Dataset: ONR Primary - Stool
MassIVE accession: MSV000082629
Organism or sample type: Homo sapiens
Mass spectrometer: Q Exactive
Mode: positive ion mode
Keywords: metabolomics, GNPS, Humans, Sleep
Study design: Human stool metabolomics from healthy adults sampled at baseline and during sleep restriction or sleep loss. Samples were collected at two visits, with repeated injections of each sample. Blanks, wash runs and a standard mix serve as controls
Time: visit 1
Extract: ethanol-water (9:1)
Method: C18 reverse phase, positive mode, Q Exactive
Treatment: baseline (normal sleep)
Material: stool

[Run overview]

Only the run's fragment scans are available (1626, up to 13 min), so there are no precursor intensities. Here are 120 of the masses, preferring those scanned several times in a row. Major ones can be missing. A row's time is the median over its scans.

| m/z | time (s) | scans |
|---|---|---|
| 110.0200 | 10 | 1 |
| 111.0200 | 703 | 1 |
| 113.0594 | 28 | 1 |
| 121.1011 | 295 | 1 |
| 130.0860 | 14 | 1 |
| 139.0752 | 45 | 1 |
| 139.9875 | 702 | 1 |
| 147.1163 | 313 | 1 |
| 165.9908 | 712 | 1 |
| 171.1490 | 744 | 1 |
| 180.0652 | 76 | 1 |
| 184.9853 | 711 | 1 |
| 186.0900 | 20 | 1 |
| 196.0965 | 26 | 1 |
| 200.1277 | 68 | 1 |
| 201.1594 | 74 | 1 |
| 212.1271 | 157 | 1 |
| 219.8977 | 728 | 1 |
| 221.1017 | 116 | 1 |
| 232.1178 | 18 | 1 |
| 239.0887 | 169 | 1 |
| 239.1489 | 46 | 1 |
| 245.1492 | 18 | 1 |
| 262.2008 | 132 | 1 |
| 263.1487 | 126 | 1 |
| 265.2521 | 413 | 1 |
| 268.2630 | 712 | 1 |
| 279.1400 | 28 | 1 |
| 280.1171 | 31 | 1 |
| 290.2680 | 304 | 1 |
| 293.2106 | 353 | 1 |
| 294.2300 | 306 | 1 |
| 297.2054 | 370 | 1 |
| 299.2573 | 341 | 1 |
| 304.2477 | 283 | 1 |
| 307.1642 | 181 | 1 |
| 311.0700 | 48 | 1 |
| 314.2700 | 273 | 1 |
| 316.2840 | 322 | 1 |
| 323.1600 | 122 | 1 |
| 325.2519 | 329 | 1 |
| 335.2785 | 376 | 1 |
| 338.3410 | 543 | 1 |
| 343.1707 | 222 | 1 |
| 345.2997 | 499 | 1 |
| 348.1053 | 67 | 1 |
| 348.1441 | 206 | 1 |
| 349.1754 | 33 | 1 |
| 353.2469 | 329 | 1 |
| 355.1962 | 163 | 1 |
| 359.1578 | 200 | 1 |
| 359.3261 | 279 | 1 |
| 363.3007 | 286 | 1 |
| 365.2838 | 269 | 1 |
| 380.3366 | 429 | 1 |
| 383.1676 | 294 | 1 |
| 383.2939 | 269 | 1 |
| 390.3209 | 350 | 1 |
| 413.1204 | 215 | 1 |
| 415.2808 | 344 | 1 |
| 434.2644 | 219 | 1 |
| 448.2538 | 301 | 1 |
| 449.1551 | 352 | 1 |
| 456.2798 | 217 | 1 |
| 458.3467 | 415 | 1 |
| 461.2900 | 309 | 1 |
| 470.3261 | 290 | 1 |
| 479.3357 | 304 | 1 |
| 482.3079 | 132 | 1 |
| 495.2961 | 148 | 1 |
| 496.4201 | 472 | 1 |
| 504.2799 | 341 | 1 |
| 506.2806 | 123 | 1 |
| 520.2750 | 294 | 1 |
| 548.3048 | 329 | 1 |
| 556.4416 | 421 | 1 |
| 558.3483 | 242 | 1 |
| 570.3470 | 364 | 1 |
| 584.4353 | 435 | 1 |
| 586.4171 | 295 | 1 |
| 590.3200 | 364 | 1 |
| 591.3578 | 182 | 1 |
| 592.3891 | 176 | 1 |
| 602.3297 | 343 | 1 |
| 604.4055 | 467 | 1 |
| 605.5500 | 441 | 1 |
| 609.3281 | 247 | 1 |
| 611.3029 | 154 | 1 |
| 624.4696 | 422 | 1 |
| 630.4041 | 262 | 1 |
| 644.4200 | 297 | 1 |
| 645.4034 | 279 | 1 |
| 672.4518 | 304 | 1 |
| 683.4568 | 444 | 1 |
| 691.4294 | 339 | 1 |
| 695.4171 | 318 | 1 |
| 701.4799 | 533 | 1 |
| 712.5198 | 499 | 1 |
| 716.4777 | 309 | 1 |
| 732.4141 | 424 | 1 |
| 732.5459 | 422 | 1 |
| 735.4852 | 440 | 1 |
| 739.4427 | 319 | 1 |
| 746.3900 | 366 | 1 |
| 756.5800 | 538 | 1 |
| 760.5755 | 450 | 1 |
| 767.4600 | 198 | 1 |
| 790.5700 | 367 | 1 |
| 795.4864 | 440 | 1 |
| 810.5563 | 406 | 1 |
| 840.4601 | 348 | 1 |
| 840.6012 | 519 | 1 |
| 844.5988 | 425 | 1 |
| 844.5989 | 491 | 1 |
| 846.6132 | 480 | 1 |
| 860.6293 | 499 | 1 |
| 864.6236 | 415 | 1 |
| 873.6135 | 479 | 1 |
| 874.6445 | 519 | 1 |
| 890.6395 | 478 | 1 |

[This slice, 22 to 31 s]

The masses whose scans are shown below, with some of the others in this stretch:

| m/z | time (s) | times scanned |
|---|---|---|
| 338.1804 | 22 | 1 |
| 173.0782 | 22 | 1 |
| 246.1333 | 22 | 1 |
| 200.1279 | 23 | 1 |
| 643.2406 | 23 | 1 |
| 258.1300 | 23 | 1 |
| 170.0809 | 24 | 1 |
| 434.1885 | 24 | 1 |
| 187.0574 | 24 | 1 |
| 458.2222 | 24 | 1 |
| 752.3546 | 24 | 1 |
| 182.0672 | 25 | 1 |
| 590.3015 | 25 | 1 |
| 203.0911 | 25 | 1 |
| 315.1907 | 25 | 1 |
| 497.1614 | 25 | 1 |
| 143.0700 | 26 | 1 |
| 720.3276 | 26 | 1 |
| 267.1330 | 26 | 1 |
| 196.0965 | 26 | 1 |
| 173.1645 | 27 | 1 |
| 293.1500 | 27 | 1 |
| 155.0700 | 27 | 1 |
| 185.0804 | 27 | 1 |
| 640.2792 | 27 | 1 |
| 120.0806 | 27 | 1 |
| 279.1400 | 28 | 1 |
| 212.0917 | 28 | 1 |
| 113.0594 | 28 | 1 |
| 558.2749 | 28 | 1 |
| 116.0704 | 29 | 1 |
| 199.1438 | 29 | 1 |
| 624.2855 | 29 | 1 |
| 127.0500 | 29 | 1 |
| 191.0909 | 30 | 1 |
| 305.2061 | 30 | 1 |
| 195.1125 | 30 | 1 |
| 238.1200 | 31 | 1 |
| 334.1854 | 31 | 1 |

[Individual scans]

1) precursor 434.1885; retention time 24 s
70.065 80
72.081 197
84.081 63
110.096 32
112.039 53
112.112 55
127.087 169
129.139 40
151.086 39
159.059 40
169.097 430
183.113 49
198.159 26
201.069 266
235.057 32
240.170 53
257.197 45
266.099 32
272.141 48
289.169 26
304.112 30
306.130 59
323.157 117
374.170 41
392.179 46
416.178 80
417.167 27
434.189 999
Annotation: Ion C17H32N5O4S2+, likely [M+H]+ of C17H31N5O4S2; structure open. (p = 0.87). Likely class: Carboxylic acids and derivatives.
Assigned peaks:
- 434.189: C17H32N5O4S2+ (precursor)
- 416.178: C17H30N5O3S2+ (H2O lost)
- 392.179: C15H30N5O3S2+ (C2H2O lost)
- 323.157: C12H27N4O2S2+ (C5H5NO2 lost)
- 306.130: C12H24N3O2S2+ (C5H8N2O2 lost)
- 289.169: C12H25N4O2S+ (C5H7NO2S lost)
- 266.099: C9H20N3O2S2+ (C8H12N2O2 lost)
- 257.197: C12H25N4O2+ (C5H7NO2S2 lost)
- 240.170: C12H22N3O2+ (C5H10N2O2S2 lost)
- 198.159: C10H20N3O+
- 183.113: C9H15N2O2+
- 169.097: C8H13N2O2+
- 159.059: C6H11N2OS+
- 151.086: C8H11N2O+
- 129.139: C7H17N2+
- 127.087: C6H11N2O+
- 112.112: C7H14N+
- 112.039: C5H6NO2+
- 110.096: C7H12N+
- 84.081: C5H10N+
- 72.081: C4H10N+
- 70.065: C4H8N+

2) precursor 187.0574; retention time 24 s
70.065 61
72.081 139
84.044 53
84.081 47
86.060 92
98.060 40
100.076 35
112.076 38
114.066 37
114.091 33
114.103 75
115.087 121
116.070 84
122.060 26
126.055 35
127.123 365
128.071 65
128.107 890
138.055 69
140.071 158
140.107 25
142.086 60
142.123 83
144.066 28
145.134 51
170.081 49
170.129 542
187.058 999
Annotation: Tentative composition C6H12NaO5+. This spectrum alone may not be enough to confirm it. Some main peaks are unassigned, so the spectrum may be mixed.

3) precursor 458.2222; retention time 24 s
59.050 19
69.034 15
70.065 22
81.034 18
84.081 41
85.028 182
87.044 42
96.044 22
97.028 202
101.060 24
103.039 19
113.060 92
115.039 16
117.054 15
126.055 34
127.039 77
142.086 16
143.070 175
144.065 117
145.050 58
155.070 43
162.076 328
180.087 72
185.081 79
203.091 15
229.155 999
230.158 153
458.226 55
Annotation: Tentative composition C18H36NO12+. Some main peaks are unassigned, so the spectrum may be mixed.

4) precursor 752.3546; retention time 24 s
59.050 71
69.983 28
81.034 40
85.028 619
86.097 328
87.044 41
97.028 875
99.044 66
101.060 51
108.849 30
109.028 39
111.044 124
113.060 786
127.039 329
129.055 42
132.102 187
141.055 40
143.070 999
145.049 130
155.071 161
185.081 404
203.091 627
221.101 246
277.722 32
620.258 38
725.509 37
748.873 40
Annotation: Fragments with one fitting formula: 155.071 C8H11O3+, 143.070 C7H11O3+, 132.102 C6H14NO2+, 127.039 C6H7O3+, 113.060 C6H9O2+, 111.044 C6H7O2+, 101.060 C5H9O2+, 99.044 C5H7O2+, 97.028 C5H5O2+, 86.097 C5H12N+, 85.028 C4H5O2+, 59.050 C3H7O+. Commonly read as 86.097 (leucine or isoleucine immonium), though other structures fit. Tentative formulas, best first: C30H58NO20+ 0.20.

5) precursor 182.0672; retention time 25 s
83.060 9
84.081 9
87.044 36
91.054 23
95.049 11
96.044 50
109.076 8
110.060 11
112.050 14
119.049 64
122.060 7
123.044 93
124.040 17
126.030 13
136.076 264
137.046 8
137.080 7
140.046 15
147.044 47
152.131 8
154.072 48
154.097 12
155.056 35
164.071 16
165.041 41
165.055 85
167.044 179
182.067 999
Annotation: Ion C6H8N5O2+, likely [M+H]+ of C6H7N5O2; structure open.

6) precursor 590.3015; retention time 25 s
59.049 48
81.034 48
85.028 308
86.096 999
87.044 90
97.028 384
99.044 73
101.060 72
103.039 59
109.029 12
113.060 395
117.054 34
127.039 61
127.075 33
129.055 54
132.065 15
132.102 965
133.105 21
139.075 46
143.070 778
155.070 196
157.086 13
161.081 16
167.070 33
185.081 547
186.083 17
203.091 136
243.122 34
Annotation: Tentative formulas, best first: C24H48NO15+ 0.62. If C24H48NO15+: fragments: 203.091 C9H15O5+, 185.081 C9H13O4+, 155.070 C8H11O3+, 143.070 C7H11O3+, 139.075 C8H11O2+, 129.055 C6H9O3+, 127.039 C6H7O3+, 113.060 C6H9O2+, 103.039 C4H7O3+, 101.060 C5H9O2+, 99.044 C5H7O2+, 97.028 C5H5O2+, 87.044 C4H7O2+, 85.028 C4H5O2+, 81.034 C5H5O+, 59.049 C3H7O+.

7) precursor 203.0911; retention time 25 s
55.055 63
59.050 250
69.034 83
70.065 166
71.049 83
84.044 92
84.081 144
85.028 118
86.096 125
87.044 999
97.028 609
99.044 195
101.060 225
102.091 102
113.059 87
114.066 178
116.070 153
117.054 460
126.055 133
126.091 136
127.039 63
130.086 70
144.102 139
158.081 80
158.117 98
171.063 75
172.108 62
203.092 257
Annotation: Fragments with one fitting formula: 158.081 C7H12NO3+, 130.086 C6H12NO2+, 127.039 C6H7O3+, 126.091 C7H12NO+, 126.055 C6H8NO2+, 117.054 C5H9O3+, 114.066 C4H8N3O+, 113.059 C6H9O2+, 101.060 C5H9O2+, 99.044 C5H7O2+, 97.028 C5H5O2+, 87.044 C4H7O2+, 85.028 C4H5O2+, 84.081 C5H10N+, 84.044 C4H6NO+, 71.049 C4H7O+, 70.065 C4H8N+, 69.034 C4H5O+, 59.050 C3H7O+, 55.055 C4H7+. Commonly read as 70.065 (proline immonium), though other structures fit.

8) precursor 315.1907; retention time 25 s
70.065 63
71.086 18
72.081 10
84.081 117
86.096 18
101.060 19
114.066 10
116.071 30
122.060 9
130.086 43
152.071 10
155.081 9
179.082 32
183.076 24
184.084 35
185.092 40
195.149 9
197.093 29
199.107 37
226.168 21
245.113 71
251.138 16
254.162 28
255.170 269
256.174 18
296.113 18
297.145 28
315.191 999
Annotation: Precursor loses C2H4O2 to 255.170. Fragments with one fitting formula: 130.086 C6H12NO2+, 116.071 C5H10NO2+, 101.060 C5H9O2+, 86.096 C5H12N+, 84.081 C5H10N+, 71.086 C5H11+, 70.065 C4H8N+. Commonly read as 84.081 (lysine or pipecolate immonium), 70.065 (proline immonium), though other structures fit. Tentative formulas, best first: C15H27N2O5+ 0.38.

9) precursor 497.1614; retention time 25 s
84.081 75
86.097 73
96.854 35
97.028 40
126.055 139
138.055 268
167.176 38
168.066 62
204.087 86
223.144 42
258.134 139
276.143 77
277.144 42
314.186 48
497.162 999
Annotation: Fragments with one fitting formula: 168.066 C8H10NO3+, 138.055 C7H8NO2+, 126.055 C6H8NO2+, 97.028 C5H5O2+, 86.097 C5H12N+, 84.081 C5H10N+. Commonly read as 86.097 (leucine or isoleucine immonium), 84.081 (lysine or pipecolate immonium), though other structures fit. Tentative formulas, best first: C18H29N2O14+ 0.26.

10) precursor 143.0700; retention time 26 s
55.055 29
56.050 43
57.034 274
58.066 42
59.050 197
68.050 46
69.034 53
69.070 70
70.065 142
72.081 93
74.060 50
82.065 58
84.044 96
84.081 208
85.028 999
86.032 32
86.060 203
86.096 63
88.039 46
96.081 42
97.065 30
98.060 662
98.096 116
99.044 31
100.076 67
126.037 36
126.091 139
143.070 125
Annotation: Fragments with one fitting formula: 98.060 C5H8NO+, 86.060 C4H8NO+, 85.028 C4H5O2+, 84.044 C4H6NO+, 82.065 C5H8N+, 74.060 C3H8NO+, 70.065 C4H8N+, 69.070 C5H9+, 69.034 C4H5O+, 59.050 C3H7O+, 57.034 C3H5O+.

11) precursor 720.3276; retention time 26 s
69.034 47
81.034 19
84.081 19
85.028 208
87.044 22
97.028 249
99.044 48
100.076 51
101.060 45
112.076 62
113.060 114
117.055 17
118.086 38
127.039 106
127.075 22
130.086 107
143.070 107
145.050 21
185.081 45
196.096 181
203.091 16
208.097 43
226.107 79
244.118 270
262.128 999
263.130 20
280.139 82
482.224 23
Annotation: Tentative formulas, best first: C29H54NO19+ 0.81. If C29H54NO19+: assigned ions: 280.139 C11H22NO7+, 262.128 C11H20NO6+, 244.118 C11H18NO5+, 226.107 C11H16NO4+, 208.097 C11H14NO3+, 196.096 C10H14NO3+, 185.081 C9H13O4+, 143.070 C7H11O3+, 127.039 C6H7O3+, 113.060 C6H9O2+, 101.060 C5H9O2+, 99.044 C5H7O2+, 97.028 C5H5O2+, 85.028 C4H5O2+, 69.034 C4H5O+.

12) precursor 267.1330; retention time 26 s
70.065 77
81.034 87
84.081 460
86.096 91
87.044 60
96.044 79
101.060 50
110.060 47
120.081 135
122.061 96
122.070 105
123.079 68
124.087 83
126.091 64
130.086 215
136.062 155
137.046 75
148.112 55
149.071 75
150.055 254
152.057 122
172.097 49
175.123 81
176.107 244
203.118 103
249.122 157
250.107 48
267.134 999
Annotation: Tentative composition C13H19N2O4+. This spectrum alone may not be enough to confirm it. (p = 0.62).
Assigned peaks:
- 267.134: C13H19N2O4+ (precursor)
- 250.107: C13H16NO4+ (NH3 lost)
- 249.122: C13H17N2O3+ (H2O lost)
- 203.118: C12H15N2O+ (CH2O2 + H2O lost)
- 176.107: C11H14NO+ (C2H5NO3 lost)
- 175.123: C11H15N2+ (C2H4O4 lost)
- 172.097: C8H14NO3+ (C5H5NO lost)
- 150.055: C8H8NO2+ (C5H11NO2 lost)
- 149.071: C8H9N2O+ (C5H10O3 lost)
- 148.112: C10H14N+ (C3H5NO4 lost)
- 130.086: C6H12NO2+ (C7H7NO2 lost)
- 126.091: C7H12NO+ (C6H7NO3 lost)
- 122.061: C7H8NO+ (C6H11NO3 lost)
- 120.081: C8H10N+ (C5H9NO4 lost)
- 110.060: C6H8NO+ (C7H11NO3 lost)
- 101.060: C5H9O2+ (C8H10N2O2 lost)
- 96.044: C5H6NO+ (C8H13NO3 lost)
- 87.044: C4H7O2+ (C9H12N2O2 lost)
- 86.096: C5H12N+ (C8H7NO4 lost)
- 84.081: C5H10N+ (C8H9NO4 lost)
- 81.034: C5H5O+ (C8H14N2O3 lost)
- 70.065: C4H8N+ (C9H11NO4 lost)
Possible structures for C13H18N2O4 [M+H]+ (probability):
- CC(=O)NC(CCCCn1cccc1C=O)C(=O)O (in silico), p=0.10
- none of these, p=0.90

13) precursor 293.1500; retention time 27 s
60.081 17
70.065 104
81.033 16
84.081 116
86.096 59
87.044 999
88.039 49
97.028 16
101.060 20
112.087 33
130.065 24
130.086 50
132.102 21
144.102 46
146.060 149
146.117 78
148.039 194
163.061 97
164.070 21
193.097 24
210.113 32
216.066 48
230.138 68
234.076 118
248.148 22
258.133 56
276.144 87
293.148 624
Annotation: Ion C15H21N2O4+, likely [M]+ of C15H21N2O4; structure open. (p = 0.85).
Assigned peaks:
- 293.148: C15H21N2O4+ (precursor)
- 234.076: C12H12NO4+ (C3H9N lost)
- 216.066: C12H10NO3+
- 148.039: C8H6NO2+ (C7H15NO2 lost)
- 146.117: C7H16NO2+ (C8H5NO2 lost)
- 146.060: C9H8NO+ (C6H13NO3 lost)
- 144.102: C7H14NO2+ (C8H7NO2 lost)
- 130.086: C6H12NO2+ (C9H9NO2 lost)
- 88.039: C3H6NO2+
- 87.044: C4H7O2+
- 86.096: C5H12N+
- 84.081: C5H10N+
- 70.065: C4H8N+
Possible structures for C15H21N2O4 [M]+ (probability):
- C[N+](C)(C)CCOC(=O)CC1(O)C(=O)Nc2ccccc21 (in silico), p=0.23
- none of these, p=0.77

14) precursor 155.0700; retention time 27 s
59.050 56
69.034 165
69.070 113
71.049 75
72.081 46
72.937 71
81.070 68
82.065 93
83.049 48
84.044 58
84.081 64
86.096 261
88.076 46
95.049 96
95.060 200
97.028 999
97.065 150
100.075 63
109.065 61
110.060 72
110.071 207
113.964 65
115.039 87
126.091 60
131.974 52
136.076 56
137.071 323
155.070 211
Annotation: Precursor loses C3H2O3 to 69.070. Fragments with one fitting formula: 115.039 C5H7O3+, 110.071 C5H8N3+, 110.060 C6H8NO+, 109.065 C7H9O+, 97.065 C6H9O+, 97.028 C5H5O2+, 95.060 C5H7N2+, 95.049 C6H7O+, 84.044 C4H6NO+, 82.065 C5H8N+, 81.070 C6H9+, 71.049 C4H7O+, 69.070 C5H9+, 69.034 C4H5O+, 59.050 C3H7O+. Commonly read as 110.071 (histidine immonium), though other structures fit.

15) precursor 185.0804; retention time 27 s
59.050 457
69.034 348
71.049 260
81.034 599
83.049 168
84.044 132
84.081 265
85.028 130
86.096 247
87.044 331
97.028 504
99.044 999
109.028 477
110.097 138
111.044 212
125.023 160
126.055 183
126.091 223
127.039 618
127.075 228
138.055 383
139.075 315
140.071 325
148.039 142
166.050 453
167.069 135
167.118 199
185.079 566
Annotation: Precursor loses H2O to 167.069, CH2O2 to 139.075. Fragments with one fitting formula: 140.071 C7H10NO2+, 139.075 C8H11O2+, 138.055 C7H8NO2+, 127.075 C7H11O2+, 127.039 C6H7O3+, 126.055 C6H8NO2+, 125.023 C6H5O3+, 111.044 C6H7O2+, 109.028 C6H5O2+, 99.044 C5H7O2+, 97.028 C5H5O2+, 87.044 C4H7O2+, 85.028 C4H5O2+, 83.049 C5H7O+, 81.034 C5H5O+, 71.049 C4H7O+, 69.034 C4H5O+, 59.050 C3H7O+.

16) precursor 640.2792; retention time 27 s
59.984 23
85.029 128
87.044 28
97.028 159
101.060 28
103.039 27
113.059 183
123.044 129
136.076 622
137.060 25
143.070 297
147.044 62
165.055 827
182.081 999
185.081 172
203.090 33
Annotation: Fragments with one fitting formula: 143.070 C7H11O3+, 136.076 C8H10NO+, 123.044 C7H7O2+, 113.059 C6H9O2+, 97.028 C5H5O2+, 85.029 C4H5O2+. Commonly read as 136.076 (tyrosine immonium), though other structures fit.

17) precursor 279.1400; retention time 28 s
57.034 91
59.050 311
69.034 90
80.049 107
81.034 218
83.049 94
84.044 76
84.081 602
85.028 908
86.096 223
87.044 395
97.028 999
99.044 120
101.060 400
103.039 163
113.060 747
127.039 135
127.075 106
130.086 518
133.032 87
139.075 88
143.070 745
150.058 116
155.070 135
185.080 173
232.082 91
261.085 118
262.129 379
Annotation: Fragments with one fitting formula: 127.075 C7H11O2+, 113.060 C6H9O2+, 101.060 C5H9O2+, 99.044 C5H7O2+, 97.028 C5H5O2+, 87.044 C4H7O2+, 85.028 C4H5O2+, 83.049 C5H7O+, 81.034 C5H5O+, 69.034 C4H5O+, 59.050 C3H7O+, 57.034 C3H5O+.

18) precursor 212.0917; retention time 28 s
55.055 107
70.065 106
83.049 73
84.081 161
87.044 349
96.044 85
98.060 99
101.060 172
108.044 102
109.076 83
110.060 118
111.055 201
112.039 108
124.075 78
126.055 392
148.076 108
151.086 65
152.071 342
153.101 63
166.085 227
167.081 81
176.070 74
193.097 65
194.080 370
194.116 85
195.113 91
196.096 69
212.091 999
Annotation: Ion C10H14NO4+, likely [M+H]+ of C10H13NO4; structure open. (p = 0.81).
Assigned peaks:
- 212.091: C10H14NO4+ (precursor)
- 176.070: C10H10NO2+ (2 H2O lost)
- 166.085: C9H12NO2+ (CH2O2 lost)
- 152.071: C8H10NO2+ (C2H4O2 lost)
- 148.076: C9H10NO+ (CH2O2 + H2O lost)
- 126.055: C6H8NO2+ (C4H6O2 lost)
- 124.075: C7H10NO+ (C3H4O3 lost)
- 112.039: C5H6NO2+ (C5H8O2 lost)
- 110.060: C6H8NO+ (C4H6O3 lost)
- 108.044: C6H6NO+ (C4H8O3 lost)
- 101.060: C5H9O2+ (C5H5NO2 lost)
- 98.060: C5H8NO+ (C5H6O3 lost)
- 96.044: C5H6NO+ (C5H8O3 lost)
- 87.044: C4H7O2+ (C6H7NO2 lost)
- 84.081: C5H10N+ (C5H4O4 lost)
- 83.049: C5H7O+ (C5H7NO3 lost)
- 70.065: C4H8N+ (C6H6O4 lost)
- 55.055: C4H7+ (C6H7NO4 lost)

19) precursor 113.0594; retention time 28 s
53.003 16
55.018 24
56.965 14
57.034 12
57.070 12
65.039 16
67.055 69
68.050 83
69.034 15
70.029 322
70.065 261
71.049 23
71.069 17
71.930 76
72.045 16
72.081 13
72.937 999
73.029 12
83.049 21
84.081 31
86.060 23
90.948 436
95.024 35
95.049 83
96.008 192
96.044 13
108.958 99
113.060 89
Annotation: Fragments with one fitting formula: 95.049 C6H7O+, 70.029 C3H4NO+, 68.050 C4H6N+, 67.055 C5H7+.

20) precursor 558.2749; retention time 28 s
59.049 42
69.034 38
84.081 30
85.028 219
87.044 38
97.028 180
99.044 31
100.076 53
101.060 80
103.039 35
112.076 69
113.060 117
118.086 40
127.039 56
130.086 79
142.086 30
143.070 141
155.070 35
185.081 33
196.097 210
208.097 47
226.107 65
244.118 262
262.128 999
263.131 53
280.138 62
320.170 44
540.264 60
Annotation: Best formula C23H43NO14 as [M+H]+; not identified further.
Assigned peaks:
- 540.264: C23H42NO13+ (H2O lost)
- 320.170: C14H26NO7+
- 280.138: C11H22NO7+
- 262.128: C11H20NO6+
- 244.118: C11H18NO5+
- 226.107: C11H16NO4+
- 208.097: C11H14NO3+
- 196.097: C10H14NO3+
- 143.070: C7H11O3+
- 130.086: C6H12NO2+
- 127.039: C6H7O3+
- 113.060: C6H9O2+
- 112.076: C6H10NO+
- 101.060: C5H9O2+
- 100.076: C5H10NO+
- 97.028: C5H5O2+
- 85.028: C4H5O2+
- 59.049: C3H7O+

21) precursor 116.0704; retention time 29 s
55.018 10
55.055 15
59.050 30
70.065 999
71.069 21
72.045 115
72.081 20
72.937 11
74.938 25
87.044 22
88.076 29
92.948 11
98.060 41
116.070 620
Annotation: Ion formula C5H10NO2+; adduct and structure open. (p = 1.00). Likely class: Carboxylic acids and derivatives.
Assigned peaks:
- 116.070: C5H10NO2+ (precursor)
- 98.060: C5H8NO+ (H2O lost)
- 72.045: C3H6NO+ (C2H4O lost)
- 70.065: C4H8N+ (CH2O2 lost)

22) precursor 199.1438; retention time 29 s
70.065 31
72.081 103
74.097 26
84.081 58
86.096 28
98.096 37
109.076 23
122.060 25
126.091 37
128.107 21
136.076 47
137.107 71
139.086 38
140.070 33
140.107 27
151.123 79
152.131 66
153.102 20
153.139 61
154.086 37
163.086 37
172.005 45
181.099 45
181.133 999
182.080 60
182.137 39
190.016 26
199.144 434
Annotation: Ion formula C10H19N2O2+; adduct and structure open. (p = 0.98).
Assigned peaks:
- 199.144: C10H19N2O2+ (precursor)
- 181.133: C10H17N2O+ (H2O lost)
- 153.139: C9H17N2+ (CH2O2 lost)
- 151.123: C9H15N2+ (CH4O2 lost)
- 137.107: C8H13N2+ (C2H6O2 lost)
- 136.076: C8H10NO+
- 84.081: C5H10N+ (C5H9NO2 lost)
- 72.081: C4H10N+ (C6H9NO2 lost)

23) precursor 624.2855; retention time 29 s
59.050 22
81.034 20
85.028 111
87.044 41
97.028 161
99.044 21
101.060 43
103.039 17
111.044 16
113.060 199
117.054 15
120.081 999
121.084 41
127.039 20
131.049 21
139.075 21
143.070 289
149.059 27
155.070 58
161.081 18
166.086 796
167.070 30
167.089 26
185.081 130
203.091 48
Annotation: Tentative formulas, best first: C27H46NO15+ 0.89. If right, neutral C27H42O15, [M+NH4]+. If C27H46NO15+: assigned product ions: 203.091 C9H15O5+, 185.081 C9H13O4+, 166.086 C9H12NO2+, 155.070 C8H11O3+, 143.070 C7H11O3+, 113.060 C6H9O2+, 101.060 C5H9O2+, 97.028 C5H5O2+, 87.044 C4H7O2+, 85.028 C4H5O2+.

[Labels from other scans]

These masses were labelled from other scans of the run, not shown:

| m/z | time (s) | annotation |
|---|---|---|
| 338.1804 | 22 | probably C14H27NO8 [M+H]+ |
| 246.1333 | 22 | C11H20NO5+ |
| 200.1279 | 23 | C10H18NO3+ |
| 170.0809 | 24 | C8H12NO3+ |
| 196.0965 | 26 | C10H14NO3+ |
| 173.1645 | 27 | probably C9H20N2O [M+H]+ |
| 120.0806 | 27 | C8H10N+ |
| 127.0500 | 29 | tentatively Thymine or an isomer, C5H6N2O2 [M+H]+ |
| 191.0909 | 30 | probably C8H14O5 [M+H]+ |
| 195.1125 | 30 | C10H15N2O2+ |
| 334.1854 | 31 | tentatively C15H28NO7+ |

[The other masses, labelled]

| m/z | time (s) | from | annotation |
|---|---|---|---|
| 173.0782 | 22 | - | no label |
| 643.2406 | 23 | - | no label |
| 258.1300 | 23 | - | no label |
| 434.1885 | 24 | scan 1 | probably C17H31N5O4S2 [M+H]+ |
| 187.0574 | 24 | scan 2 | tentatively C6H12NaO5+ (the spectrum may be mixed) |
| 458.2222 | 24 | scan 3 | tentatively C18H36NO12+ (the spectrum may be mixed) |
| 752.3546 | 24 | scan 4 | no label |
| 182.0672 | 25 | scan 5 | probably C6H7N5O2 [M+H]+ |
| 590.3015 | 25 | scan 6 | no label |
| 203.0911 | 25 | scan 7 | no label |
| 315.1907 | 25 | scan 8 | no label |
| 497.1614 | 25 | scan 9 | no label |
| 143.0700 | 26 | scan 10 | no label |
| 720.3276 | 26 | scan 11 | no label |
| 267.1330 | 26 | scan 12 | tentatively C13H19N2O4+ |
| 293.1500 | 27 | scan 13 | probably C15H21N2O4 [M]+ |
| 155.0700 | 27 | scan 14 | no label |
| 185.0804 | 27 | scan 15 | no label |
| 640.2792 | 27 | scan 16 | no label |
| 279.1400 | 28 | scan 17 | no label |
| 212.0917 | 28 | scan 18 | probably C10H13NO4 [M+H]+ |
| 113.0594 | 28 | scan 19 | no label |
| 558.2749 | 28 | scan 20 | probably C23H43NO14 [M+H]+ |
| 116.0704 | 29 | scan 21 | C5H10NO2+ |
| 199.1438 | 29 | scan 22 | C10H19N2O2+ |
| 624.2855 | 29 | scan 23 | no label |
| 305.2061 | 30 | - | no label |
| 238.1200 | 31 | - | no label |